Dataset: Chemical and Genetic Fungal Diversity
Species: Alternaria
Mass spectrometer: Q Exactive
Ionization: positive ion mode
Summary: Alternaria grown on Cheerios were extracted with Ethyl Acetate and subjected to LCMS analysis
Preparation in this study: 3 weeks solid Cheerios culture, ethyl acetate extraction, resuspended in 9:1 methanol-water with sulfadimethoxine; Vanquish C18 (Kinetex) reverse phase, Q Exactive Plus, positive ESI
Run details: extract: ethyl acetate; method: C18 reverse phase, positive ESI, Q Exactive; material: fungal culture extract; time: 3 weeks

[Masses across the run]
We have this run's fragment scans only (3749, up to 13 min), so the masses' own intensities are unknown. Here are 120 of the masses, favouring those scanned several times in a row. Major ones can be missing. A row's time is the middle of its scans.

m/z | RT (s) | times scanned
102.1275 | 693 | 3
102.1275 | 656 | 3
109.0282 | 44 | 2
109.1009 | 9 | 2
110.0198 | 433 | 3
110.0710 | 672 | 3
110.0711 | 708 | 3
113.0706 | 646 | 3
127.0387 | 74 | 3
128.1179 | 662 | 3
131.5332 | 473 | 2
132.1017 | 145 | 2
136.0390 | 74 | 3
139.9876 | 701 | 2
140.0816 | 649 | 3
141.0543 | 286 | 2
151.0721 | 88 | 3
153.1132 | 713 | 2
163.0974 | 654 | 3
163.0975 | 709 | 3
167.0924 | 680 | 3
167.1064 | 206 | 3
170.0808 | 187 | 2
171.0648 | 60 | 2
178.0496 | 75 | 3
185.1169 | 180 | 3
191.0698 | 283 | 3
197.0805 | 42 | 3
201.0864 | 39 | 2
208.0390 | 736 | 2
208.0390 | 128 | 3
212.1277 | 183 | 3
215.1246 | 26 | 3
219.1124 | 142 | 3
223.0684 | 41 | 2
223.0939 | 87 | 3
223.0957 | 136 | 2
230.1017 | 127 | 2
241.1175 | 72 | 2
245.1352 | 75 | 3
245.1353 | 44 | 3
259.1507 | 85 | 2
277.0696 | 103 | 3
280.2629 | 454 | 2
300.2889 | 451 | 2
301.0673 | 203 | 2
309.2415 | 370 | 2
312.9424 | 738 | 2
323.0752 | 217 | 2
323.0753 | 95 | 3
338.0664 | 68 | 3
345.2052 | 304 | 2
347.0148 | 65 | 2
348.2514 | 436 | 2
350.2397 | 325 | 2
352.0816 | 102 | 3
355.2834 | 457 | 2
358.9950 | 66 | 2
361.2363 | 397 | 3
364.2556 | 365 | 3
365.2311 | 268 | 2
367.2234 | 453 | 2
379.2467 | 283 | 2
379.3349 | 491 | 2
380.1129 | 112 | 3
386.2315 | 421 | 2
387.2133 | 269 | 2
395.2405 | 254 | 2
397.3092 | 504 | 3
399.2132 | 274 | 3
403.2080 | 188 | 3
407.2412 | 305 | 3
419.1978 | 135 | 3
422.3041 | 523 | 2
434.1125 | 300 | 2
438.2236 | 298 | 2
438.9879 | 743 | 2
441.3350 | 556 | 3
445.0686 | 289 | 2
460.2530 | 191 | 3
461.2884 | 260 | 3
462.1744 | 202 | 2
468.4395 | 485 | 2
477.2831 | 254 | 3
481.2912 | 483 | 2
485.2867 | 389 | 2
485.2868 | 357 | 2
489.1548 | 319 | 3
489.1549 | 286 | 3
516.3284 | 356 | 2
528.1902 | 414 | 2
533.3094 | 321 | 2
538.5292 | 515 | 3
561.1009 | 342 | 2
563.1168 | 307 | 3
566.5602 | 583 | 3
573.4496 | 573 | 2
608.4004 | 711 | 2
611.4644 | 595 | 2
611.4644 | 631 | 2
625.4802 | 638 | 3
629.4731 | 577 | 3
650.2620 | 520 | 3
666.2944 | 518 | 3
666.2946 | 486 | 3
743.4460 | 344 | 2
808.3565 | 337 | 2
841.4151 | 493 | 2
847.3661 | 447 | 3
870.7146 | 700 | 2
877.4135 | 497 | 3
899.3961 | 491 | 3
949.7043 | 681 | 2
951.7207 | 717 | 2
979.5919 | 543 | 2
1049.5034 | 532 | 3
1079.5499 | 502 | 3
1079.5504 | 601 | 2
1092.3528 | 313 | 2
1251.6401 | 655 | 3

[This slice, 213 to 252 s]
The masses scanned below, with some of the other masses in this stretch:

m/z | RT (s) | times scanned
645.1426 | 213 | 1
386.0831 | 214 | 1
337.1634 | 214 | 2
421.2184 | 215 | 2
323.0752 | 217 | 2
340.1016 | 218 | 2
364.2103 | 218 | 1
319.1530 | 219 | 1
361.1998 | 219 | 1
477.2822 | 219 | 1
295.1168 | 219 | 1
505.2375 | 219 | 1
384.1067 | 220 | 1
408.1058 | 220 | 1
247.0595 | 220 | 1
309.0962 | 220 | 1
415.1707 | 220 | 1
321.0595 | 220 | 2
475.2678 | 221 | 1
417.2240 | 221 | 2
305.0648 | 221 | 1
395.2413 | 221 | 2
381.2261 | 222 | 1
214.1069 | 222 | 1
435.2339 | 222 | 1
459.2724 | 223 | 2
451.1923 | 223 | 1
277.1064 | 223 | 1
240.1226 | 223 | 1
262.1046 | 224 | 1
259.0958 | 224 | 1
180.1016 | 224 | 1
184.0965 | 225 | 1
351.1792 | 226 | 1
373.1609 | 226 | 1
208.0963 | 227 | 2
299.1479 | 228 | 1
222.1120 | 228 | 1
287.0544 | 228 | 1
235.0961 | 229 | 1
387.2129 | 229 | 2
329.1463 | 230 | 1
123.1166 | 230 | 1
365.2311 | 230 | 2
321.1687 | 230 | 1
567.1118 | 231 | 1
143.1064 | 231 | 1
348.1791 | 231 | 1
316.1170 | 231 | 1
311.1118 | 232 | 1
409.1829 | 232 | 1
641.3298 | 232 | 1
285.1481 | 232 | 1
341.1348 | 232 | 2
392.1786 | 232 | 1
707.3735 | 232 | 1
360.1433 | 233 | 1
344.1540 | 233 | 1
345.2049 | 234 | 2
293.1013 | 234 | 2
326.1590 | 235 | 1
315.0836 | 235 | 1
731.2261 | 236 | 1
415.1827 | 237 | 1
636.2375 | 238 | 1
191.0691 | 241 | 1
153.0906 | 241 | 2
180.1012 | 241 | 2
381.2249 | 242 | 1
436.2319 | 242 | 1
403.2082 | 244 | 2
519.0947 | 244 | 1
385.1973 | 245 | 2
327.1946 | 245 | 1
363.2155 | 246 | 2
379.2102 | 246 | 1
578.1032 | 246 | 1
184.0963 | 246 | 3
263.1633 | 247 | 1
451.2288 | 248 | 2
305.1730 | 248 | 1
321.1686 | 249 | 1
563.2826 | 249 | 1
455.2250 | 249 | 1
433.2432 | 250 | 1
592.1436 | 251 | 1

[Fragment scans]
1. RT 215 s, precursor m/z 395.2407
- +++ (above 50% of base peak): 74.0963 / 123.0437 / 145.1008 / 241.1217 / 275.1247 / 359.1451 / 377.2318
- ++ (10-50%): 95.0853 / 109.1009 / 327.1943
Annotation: C22H35O6+; most likely C22H34O6 as [M+H]+. No structure assigned. Likely class: Prenol lipids.
Peaks: 377.2318: C22H33O5+; 327.1943: C21H27O3+; 145.1008: C11H13+; 123.0437: C7H7O2+; 109.1009: C8H13+; 95.0853: C7H11+

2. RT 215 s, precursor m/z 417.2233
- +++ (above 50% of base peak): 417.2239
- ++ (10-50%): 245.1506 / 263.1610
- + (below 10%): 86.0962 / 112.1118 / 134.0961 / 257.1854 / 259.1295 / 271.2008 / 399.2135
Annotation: Comes out with scan 1, and together they fit one molecule, C22H34O6, as [M+H]+ there and [M+Na]+ here. From this scan alone: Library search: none. No formula scored well. Neutral losses: H2O to 399.2135. Fragments with one fitting formula: 134.0961 C9H12N+, 112.1118 C7H14N+, 86.0962 C5H12N+.

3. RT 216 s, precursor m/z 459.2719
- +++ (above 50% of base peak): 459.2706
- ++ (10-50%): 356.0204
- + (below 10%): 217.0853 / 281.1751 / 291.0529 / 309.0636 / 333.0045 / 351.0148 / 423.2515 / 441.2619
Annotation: Best ion formula, uncertain: C27H39O6+.

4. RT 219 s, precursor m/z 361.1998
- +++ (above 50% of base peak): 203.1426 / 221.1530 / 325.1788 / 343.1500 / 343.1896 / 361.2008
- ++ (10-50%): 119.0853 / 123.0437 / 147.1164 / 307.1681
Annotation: C21H29O5+; most likely C21H28O5 as [M+H]+. No structure assigned.
Peaks: 361.2008: C21H29O5+ (precursor); 343.1896: C21H27O4+; 325.1788: C21H25O3+; 307.1681: C21H23O2+; 221.1530: C14H21O2+; 203.1426: C14H19O+; 147.1164: C11H15+; 123.0437: C7H7O2+; 119.0853: C9H11+

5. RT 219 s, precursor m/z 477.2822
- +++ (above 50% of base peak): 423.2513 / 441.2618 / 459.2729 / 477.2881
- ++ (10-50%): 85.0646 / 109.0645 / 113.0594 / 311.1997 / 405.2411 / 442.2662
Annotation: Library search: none. Ranked ion formulas (unconfirmed): C26H38N4NaO3+ 0.12. Neutral losses: H2O to 459.2729, 2 H2O to 441.2618, 3 H2O to 423.2513. Fragments with one fitting formula: 113.0594 C6H9O2+, 109.0645 C7H9O+, 85.0646 C5H9O+.

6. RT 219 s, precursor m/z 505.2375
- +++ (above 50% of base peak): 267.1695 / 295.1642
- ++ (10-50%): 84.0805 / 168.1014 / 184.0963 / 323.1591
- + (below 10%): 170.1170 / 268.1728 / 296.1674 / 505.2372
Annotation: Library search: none. No formula scored well. Fragments with one fitting formula: 170.1170 C9H16NO2+, 84.0805 C5H10N+.

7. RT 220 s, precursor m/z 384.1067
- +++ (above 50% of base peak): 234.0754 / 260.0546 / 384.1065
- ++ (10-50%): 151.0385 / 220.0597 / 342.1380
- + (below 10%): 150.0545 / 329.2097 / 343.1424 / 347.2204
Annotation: C20H18NO7+; most likely C20H17NO7 as [M+H]+. No structure assigned.
Peaks: 384.1065: C20H18NO7+ (precursor); 260.0546: C13H10NO5+; 234.0754: C12H12NO4+; 220.0597: C11H10NO4+; 151.0385: C8H7O3+; 150.0545: C8H8NO2+

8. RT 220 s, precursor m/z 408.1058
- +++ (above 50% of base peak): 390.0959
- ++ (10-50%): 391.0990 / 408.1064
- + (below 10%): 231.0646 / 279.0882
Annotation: Best ion formula, uncertain: C22H18NO7+.
Peaks: 408.1064: C22H18NO7+ (precursor); 390.0959: C22H16NO6+; 231.0646: C13H11O4+

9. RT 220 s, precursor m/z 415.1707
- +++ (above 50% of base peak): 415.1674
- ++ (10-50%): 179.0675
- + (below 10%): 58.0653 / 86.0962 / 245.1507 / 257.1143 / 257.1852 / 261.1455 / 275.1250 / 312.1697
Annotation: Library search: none. No formula scored well. Fragments with one fitting formula: 86.0962 C5H12N+, 58.0653 C3H8N+.

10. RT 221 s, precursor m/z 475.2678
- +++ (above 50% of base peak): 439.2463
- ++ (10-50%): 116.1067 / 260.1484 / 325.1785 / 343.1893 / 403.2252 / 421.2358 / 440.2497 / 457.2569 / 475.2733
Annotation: Best ion formula, uncertain: C27H39O7+.
Peaks: 475.2733: C27H39O7+ (precursor); 457.2569: C27H37O6+; 439.2463: C27H35O5+; 421.2358: C27H33O4+; 403.2252: C27H31O3+; 343.1893: C21H27O4+; 325.1785: C21H25O3+

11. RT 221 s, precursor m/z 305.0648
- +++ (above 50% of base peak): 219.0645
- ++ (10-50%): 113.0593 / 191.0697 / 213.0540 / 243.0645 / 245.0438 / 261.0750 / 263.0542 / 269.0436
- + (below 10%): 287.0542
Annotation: Composition C15H13O7+; not identified further.
Peaks: 287.0542: C15H11O6+; 269.0436: C15H9O5+; 263.0542: C13H11O6+; 261.0750: C14H13O5+; 245.0438: C13H9O5+; 243.0645: C14H11O4+; 219.0645: C12H11O4+; 213.0540: C13H9O3+; 191.0697: C11H11O3+

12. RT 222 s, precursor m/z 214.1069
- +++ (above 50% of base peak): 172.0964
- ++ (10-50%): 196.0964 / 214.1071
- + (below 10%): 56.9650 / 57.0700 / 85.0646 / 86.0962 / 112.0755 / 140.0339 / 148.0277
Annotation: Composition C10H16NO4+; not identified further.
Peaks: 214.1071: C10H16NO4+ (precursor); 196.0964: C10H14NO3+; 172.0964: C8H14NO3+; 140.0339: C6H6NO3+; 112.0755: C6H10NO+; 86.0962: C5H12N+; 85.0646: C5H9O+; 57.0700: C4H9+

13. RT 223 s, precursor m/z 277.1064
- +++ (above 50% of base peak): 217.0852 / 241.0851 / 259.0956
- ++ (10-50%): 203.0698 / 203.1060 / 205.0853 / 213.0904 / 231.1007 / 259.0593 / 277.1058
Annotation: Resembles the [M+H-H2O]+ spectrum of 8-hydroxy-3-(4-oxopentyl)-3,4-dihydroisochromen-1-one (CC(=O)CCCC1Cc2cccc(O)c2C(=O)O1, m/z 231.1016); the precursor differs by +CH2O2. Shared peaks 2, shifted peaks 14. Ion formula C15H17O5+. The scaffold is a hypothesis.
Peaks: 277.1058: C15H17O5+ (precursor); 259.0956: C15H15O4+; 241.0851: C15H13O3+; 231.1007: C14H15O3+; 217.0852: C13H13O3+; 213.0904: C14H13O2+; 203.1060: C13H15O2+; 203.0698: C12H11O3+

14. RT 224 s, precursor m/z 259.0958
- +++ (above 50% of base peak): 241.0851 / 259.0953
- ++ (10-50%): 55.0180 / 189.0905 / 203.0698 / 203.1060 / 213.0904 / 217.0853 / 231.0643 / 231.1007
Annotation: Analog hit: 8-hydroxy-3-(4-oxopentyl)-3,4-dihydroisochromen-1-one | CC(=O)CCCC1Cc2cccc(O)c2C(=O)O1 | [M+H-2H2O]+ | delta +46.0055 | +CH2O2. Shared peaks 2, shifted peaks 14. That gives C15H15O4+. The formula is firmer than the structure.
Peaks: 259.0953: C15H15O4+ (precursor); 241.0851: C15H13O3+; 231.1007: C14H15O3+; 217.0853: C13H13O3+; 213.0904: C14H13O2+; 203.1060: C13H15O2+; 203.0698: C12H11O3+; 189.0905: C12H13O2+; 55.0180: C3H3O+

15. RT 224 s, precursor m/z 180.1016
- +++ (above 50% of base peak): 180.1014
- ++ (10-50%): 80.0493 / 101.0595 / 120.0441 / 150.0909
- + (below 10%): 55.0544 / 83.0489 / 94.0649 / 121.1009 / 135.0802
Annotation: Composition C10H14NO2+; not identified further.
Peaks: 180.1014: C10H14NO2+ (precursor); 150.0909: C9H12NO+; 135.0802: C9H11O+; 120.0441: C7H6NO+; 101.0595: C5H9O2+; 94.0649: C6H8N+; 83.0489: C5H7O+; 80.0493: C5H6N+; 55.0544: C4H7+

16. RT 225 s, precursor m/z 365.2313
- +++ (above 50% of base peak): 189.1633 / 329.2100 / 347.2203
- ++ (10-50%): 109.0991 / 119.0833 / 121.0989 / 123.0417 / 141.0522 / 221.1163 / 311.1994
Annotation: C21H33O5+; most likely C21H32O5 as [M+H]+. No structure assigned.
Peaks: 347.2203: C21H31O4+; 329.2100: C21H29O3+; 311.1994: C21H27O2+; 221.1163: C13H17O3+; 189.1633: C14H21+

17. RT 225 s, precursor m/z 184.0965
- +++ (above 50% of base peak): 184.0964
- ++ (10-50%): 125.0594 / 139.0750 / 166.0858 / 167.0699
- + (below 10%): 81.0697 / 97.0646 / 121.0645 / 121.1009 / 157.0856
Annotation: C9H14NO3+; most likely C9H13NO3 as [M+H]+. No structure assigned.
Peaks: 184.0964: C9H14NO3+ (precursor); 167.0699: C9H11O3+; 166.0858: C9H12NO2+; 157.0856: C8H13O3+; 139.0750: C8H11O2+; 125.0594: C7H9O2+; 121.0645: C8H9O+; 97.0646: C6H9O+; 81.0697: C6H9+
Possible structures for C9H13NO3 [M+H]+ (probability): 3-Aipta, CC(=O)C1=C(O)C(C(C)C)NC1=O: 0.15; other: 0.85

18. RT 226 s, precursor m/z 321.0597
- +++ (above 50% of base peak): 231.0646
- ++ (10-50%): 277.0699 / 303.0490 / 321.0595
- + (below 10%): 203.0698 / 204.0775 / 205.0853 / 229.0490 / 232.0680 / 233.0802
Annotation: Composition C15H13O8+; not identified further.
Peaks: 321.0595: C15H13O8+ (precursor); 303.0490: C15H11O7+; 277.0699: C14H13O6+; 233.0802: C13H13O4+; 231.0646: C13H11O4+; 229.0490: C13H9O4+; 205.0853: C12H13O3+; 203.0698: C12H11O3+

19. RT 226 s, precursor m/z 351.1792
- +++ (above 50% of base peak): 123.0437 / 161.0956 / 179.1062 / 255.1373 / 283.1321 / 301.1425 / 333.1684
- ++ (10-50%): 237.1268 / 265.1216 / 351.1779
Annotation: C19H27O6+; most likely C19H26O6 as [M+H]+. No structure assigned.
Peaks: 351.1779: C19H27O6+ (precursor); 333.1684: C19H25O5+; 301.1425: C18H21O4+; 283.1321: C18H19O3+; 265.1216: C18H17O2+; 255.1373: C17H19O2+; 237.1268: C17H17O+; 179.1062: C11H15O2+; 161.0956: C11H13O+; 123.0437: C7H7O2+
Possible structures for C19H26O6 [M+H]+ (probability): COC(=O)C(C)=CCCC(C)=CCC1(CC(=O)O)CC(=O)CCC1=O: 0.07; C=C(CCC(=O)O)C1CCC2(C)OC3=C(CC12)C(=O)C(OC)CC3O (in silico): 0.03; other: 0.90

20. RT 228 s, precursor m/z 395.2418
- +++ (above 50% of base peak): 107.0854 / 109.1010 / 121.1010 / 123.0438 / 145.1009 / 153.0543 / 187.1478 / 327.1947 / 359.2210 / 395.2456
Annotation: Composition C22H35O6+; not identified further. Likely class: Prenol lipids.
Peaks: 395.2456: C22H35O6+ (precursor); 359.2210: C22H31O4+; 327.1947: C21H27O3+; 187.1478: C14H19+; 153.0543: C8H9O3+; 145.1009: C11H13+; 123.0438: C7H7O2+; 109.1010: C8H13+; 107.0854: C8H11+

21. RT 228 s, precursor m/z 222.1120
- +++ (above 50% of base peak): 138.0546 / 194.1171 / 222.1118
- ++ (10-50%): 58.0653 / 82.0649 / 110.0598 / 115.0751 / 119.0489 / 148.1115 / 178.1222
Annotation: Composition C12H16NO3+; not identified further.
Peaks: 222.1118: C12H16NO3+ (precursor); 194.1171: C11H16NO2+; 178.1222: C11H16NO+; 148.1115: C10H14N+; 138.0546: C7H8NO2+; 119.0489: C8H7O+; 115.0751: C6H11O2+; 110.0598: C6H8NO+; 82.0649: C5H8N+; 58.0653: C3H8N+

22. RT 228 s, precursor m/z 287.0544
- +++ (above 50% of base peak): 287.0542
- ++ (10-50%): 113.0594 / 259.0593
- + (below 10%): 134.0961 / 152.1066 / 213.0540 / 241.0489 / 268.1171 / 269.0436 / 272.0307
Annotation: Composition C15H11O6+; not identified further.
Peaks: 287.0542: C15H11O6+ (precursor); 272.0307: C14H8O6+•; 269.0436: C15H9O5+; 259.0593: C14H11O5+; 241.0489: C14H9O4+; 213.0540: C13H9O3+

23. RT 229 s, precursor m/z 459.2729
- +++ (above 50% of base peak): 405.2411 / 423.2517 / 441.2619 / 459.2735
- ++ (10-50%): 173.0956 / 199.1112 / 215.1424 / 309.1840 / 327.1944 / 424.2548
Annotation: Composition C27H39O6+; not identified further. Likely class: Steroids and steroid derivatives.
Peaks: 459.2735: C27H39O6+ (precursor); 441.2619: C27H37O5+; 423.2517: C27H35O4+; 405.2411: C27H33O3+; 327.1944: C21H27O3+; 309.1840: C21H25O2+; 215.1424: C15H19O+; 199.1112: C14H15O+; 173.0956: C12H13O+

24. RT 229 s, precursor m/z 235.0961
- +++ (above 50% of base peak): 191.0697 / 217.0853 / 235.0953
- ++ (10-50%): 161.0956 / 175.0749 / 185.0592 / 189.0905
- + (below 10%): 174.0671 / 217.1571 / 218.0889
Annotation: C13H15O4+; most likely C13H14O4 as [M+H]+. No structure assigned.
Peaks: 235.0953: C13H15O4+ (precursor); 217.0853: C13H13O3+; 191.0697: C11H11O3+; 189.0905: C12H13O2+; 185.0592: C12H9O2+; 175.0749: C11H11O2+; 174.0671: C11H10O2+•; 161.0956: C11H13O+

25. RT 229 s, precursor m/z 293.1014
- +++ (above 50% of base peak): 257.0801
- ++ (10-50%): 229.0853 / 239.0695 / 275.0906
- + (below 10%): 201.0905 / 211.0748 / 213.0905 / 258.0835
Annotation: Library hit: Altenuene; C15H16O6; [M+H]+; COc1cc(O)c2c(c1)C1=CC(O)C(O)CC1(C)OC2=O. Compound class: Organoheterocyclic compounds > Benzopyrans.
Peaks: 275.0906: C15H15O5+; 257.0801: C15H13O4+; 239.0695: C15H11O3+; 229.0853: C14H13O3+; 213.0905: C14H13O2+; 211.0748: C14H11O2+; 201.0905: C13H13O2+

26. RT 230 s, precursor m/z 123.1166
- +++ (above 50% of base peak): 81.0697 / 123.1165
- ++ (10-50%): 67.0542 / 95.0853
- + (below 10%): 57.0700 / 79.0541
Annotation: Composition C9H15+; not identified further.
Peaks: 123.1165: C9H15+ (precursor); 95.0853: C7H11+; 81.0697: C6H9+; 79.0541: C6H7+; 67.0542: C5H7+; 57.0700: C4H9+

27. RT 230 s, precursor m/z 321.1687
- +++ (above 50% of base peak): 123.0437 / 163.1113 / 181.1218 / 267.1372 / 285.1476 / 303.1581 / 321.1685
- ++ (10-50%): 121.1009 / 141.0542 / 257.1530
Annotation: Composition C18H25O5+; not identified further.
Peaks: 321.1685: C18H25O5+ (precursor); 303.1581: C18H23O4+; 285.1476: C18H21O3+; 267.1372: C18H19O2+; 257.1530: C17H21O2+; 181.1218: C11H17O2+; 163.1113: C11H15O+; 141.0542: C7H9O3+; 123.0437: C7H7O2+

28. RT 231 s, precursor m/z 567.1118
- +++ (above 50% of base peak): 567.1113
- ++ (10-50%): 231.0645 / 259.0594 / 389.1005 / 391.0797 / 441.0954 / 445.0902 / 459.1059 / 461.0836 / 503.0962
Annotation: Best ion formula, uncertain: C28H23O13+.
Peaks: 567.1113: C28H23O13+ (precursor); 503.0962: C27H19O10+; 459.1059: C26H19O8+; 445.0902: C25H17O8+; 441.0954: C26H17O7+; 391.0797: C22H15O7+; 389.1005: C23H17O6+; 259.0594: C14H11O5+; 231.0645: C13H11O4+

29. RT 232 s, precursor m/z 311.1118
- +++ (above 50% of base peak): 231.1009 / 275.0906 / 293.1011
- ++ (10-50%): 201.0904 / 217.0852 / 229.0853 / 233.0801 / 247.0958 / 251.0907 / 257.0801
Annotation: C15H19O7+; most likely C15H18O7 as [M+H]+. No structure assigned.
Peaks: 293.1011: C15H17O6+; 275.0906: C15H15O5+; 257.0801: C15H13O4+; 251.0907: C13H15O5+; 247.0958: C14H15O4+; 233.0801: C13H13O4+; 231.1009: C14H15O3+; 229.0853: C14H13O3+; 217.0852: C13H13O3+; 201.0904: C13H13O2+

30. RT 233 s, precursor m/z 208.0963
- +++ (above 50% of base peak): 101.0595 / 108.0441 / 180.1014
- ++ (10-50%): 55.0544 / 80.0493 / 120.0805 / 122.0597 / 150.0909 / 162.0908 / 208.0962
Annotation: Composition C11H14NO3+; not identified further.
Peaks: 208.0962: C11H14NO3+ (precursor); 180.1014: C10H14NO2+; 162.0908: C10H12NO+; 150.0909: C9H12NO+; 122.0597: C7H8NO+; 120.0805: C8H10N+; 108.0441: C6H6NO+; 101.0595: C5H9O2+; 80.0493: C5H6N+; 55.0544: C4H7+
Possible structures (probability): 5-[2-formyl-5-(hydroxymethyl)pyrrol-1-yl]pentanoic acid, O=Cc1ccc(CO)n1CCCCC(=O)O as [M+H-H2O]+ (in silico): 0.06; CC(C)C1C(=O)OCc2ccc(C=O)n21 as [M+H]+: 0.06; CC(CC(=O)O)Cn1c(C=O)ccc1CO as [M+H-H2O]+ (in silico): 0.03; other: 0.85

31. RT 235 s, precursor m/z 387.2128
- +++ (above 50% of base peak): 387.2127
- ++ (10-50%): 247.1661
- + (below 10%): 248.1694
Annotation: Elutes with scan 16, and the two masses fit one molecule, C21H32O5, as [M+H]+ there and [M+Na]+ here. The ion is then C21H32NaO5+.
Peaks: 387.2127: C21H32NaO5+ (precursor); 247.1661: C14H24NaO2+
Possible structures for C21H32O5 [M+Na]+ (probability): Talarolutin B, CC1CC(=O)C2=C(O1)OC1(C)CCC3C(C)(C)C(O)CC(O)C3(C)C1C2: 0.22; Tricycloalternarene 6a, CC(CCC(O)C(C)(C)O)C1=CCC2(C)OC3=C(CC12)C(=O)CCC3O: 0.11; Tricycloalternarene E, CC(CO)CCCC(C)C1=CCC2(C)OC3=C(CC12O)C(=O)C(O)CC3: 0.11; Tricycloalternarene 6b, CC(CCC(O)C(C)(C)O)C1=CCC2(C)OC3=C(CC12)C(=O)C(O)CC3: 0.08; other: 0.48

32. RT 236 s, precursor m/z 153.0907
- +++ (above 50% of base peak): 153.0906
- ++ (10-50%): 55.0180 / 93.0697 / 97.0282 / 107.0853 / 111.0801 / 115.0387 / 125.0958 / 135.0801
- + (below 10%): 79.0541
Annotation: Composition C9H13O2+; not identified further.
Peaks: 153.0906: C9H13O2+ (precursor); 135.0801: C9H11O+; 125.0958: C8H13O+; 111.0801: C7H11O+; 107.0853: C8H11+; 97.0282: C5H5O2+; 93.0697: C7H9+; 79.0541: C6H7+; 55.0180: C3H3O+

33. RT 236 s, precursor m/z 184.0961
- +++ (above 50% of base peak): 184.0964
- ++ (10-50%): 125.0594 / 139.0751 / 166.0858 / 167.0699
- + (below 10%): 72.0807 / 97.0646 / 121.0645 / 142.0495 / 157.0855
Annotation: C9H14NO3+; most likely C9H13NO3 as [M+H]+. No structure assigned.
Peaks: 184.0964: C9H14NO3+ (precursor); 167.0699: C9H11O3+; 166.0858: C9H12NO2+; 157.0855: C8H13O3+; 142.0495: C6H8NO3+; 139.0751: C8H11O2+; 125.0594: C7H9O2+; 121.0645: C8H9O+; 97.0646: C6H9O+; 72.0807: C4H10N+
Possible structures for C9H13NO3 [M+H]+ (probability): 3-Aipta, CC(=O)C1=C(O)C(C(C)C)NC1=O: 0.15; other: 0.85

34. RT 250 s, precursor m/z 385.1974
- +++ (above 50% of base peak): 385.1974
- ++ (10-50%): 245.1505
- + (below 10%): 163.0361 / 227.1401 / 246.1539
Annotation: C21H30NaO5+; most likely C21H30O5 as [M+Na]+. No structure assigned.
Peaks: 385.1974: C21H30NaO5+ (precursor); 245.1505: C14H22NaO2+; 227.1401: C14H20NaO+; 163.0361: C7H8NaO3+
Possible structures for C21H30O5 [M+Na]+ (probability): Talarolutin A, CC1CC(=O)C2=C(O1)OC1(C)CCC3C(C)(C)C(O)CC(=O)C3(C)C1C2: 0.09; CC1CC(=O)C2=C(O1)OC1(C)CCC3(O)C(C)(C)CCC(=O)C3(C)C1C2: 0.06; other: 0.85

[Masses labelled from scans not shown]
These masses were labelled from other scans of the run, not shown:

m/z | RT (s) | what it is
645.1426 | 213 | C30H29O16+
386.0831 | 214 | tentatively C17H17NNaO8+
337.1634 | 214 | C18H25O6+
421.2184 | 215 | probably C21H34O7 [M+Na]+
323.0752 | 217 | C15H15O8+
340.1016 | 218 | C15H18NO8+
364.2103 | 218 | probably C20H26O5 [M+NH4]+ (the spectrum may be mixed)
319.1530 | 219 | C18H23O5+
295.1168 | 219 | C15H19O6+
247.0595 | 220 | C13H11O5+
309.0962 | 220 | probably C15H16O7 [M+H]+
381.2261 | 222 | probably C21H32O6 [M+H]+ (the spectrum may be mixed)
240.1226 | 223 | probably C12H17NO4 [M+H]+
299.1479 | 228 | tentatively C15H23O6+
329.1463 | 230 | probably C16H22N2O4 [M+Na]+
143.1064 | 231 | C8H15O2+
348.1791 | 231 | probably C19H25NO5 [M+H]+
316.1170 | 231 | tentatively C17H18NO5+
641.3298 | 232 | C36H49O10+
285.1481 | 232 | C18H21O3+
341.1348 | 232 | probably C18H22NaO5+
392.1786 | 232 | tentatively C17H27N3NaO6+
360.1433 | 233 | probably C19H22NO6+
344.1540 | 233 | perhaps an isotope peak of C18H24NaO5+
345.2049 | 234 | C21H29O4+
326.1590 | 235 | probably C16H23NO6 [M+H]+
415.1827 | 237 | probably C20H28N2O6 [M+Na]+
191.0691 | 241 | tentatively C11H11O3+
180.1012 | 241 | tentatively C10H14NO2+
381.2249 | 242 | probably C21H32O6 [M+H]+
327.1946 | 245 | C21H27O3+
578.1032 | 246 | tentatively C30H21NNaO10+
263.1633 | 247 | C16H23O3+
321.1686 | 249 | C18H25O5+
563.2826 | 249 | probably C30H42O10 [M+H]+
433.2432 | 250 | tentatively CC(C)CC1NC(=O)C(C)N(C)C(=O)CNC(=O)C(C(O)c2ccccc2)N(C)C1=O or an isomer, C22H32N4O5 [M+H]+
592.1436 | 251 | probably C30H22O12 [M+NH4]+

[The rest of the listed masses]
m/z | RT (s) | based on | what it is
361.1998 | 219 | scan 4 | probably C21H28O5 [M+H]+
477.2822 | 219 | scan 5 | not assigned
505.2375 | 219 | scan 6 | not assigned
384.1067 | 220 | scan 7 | probably C20H17NO7 [M+H]+
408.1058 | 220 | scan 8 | tentatively C22H18NO7+
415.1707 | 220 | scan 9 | not assigned
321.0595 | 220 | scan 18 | C15H13O8+
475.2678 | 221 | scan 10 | tentatively C27H39O7+
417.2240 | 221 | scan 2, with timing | probably [M+Na]+ of the molecule that gives 395.2413 (C22H34O6)
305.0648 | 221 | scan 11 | C15H13O7+
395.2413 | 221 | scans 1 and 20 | probably C22H34O6 [M+H]+
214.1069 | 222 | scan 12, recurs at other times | C10H16NO4+ (perhaps background, or a peak's tail)
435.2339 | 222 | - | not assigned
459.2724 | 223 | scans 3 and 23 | tentatively C27H39O6+
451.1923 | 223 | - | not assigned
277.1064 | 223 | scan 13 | C15H17O5+
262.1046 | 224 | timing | probably [M+Na]+ of the molecule that gives 240.1226 (C12H17NO4)
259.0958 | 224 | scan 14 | C15H15O4+
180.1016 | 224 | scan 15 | C10H14NO2+
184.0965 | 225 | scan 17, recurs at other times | probably C9H13NO3 [M+H]+ (perhaps background, or a peak's tail)
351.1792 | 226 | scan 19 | probably C19H26O6 [M+H]+
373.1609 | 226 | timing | probably [M+Na]+ of the molecule that gives 351.1792 (C19H26O6)
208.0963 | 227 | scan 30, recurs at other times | C11H14NO3+ (perhaps background, or a peak's tail)
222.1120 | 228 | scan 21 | C12H16NO3+
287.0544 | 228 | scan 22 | C15H11O6+
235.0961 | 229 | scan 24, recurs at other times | probably C13H14O4 [M+H]+ (perhaps background, or a peak's tail)
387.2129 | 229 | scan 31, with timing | probably [M+Na]+ of the molecule that gives 365.2311 (C21H32O5)
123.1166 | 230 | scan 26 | C9H15+
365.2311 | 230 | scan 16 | probably C21H32O5 [M+H]+
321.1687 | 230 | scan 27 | C18H25O5+
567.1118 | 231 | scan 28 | tentatively C28H23O13+
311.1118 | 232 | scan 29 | probably C15H18O7 [M+H]+
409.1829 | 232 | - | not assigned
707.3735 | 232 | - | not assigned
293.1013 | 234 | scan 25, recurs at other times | putatively Altenuene, C15H16O6 [M+H]+ (perhaps background, or a peak's tail)
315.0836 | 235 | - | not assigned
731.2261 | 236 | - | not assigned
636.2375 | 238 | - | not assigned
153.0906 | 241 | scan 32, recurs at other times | C9H13O2+ (perhaps background, or a peak's tail)
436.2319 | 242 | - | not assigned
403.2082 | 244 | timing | probably [M+Na]+ of the molecule that gives 381.2249 (C21H32O6)
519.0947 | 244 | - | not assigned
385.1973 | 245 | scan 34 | probably C21H30O5 [M+Na]+
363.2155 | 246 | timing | probably [M+H-H2O]+ of the molecule that gives 381.2249 (C21H32O6)
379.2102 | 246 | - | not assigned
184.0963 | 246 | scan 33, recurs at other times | probably C9H13NO3 [M+H]+ (perhaps background, or a peak's tail)
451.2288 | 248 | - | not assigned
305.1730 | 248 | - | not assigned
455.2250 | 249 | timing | probably [M+Na]+ of the molecule that gives 433.2432 (C22H32N4O5)

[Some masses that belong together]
- At 221 s, 2 masses probably come from one molecule, C22H34O6: 395.2413 [M+H]+ and 417.2240 [M+Na]+.
- At 223 s, 2 masses probably come from one molecule, C12H17NO4: 240.1226 [M+H]+ and 262.1046 [M+Na]+.
- At 226 s, 2 masses probably come from one molecule, C19H26O6: 351.1792 [M+H]+ and 373.1609 [M+Na]+.
- At 230 s, 2 masses probably come from one molecule, C21H32O5: 365.2311 [M+H]+ and 387.2129 [M+Na]+.
- At 242 s, 3 masses probably come from one molecule, C21H32O6: 381.2249 [M+H]+, 403.2082 [M+Na]+ and 363.2155 [M+H-H2O]+.
- At 250 s, 2 masses probably come from one molecule, tentatively CC(C)CC1NC(=O)C(C)N(C)C(=O)CNC(=O)C(C(O)c2ccccc2)N(C)C1=O or an isomer (C22H32N4O5): 433.2432 [M+H]+ and 455.2250 [M+Na]+.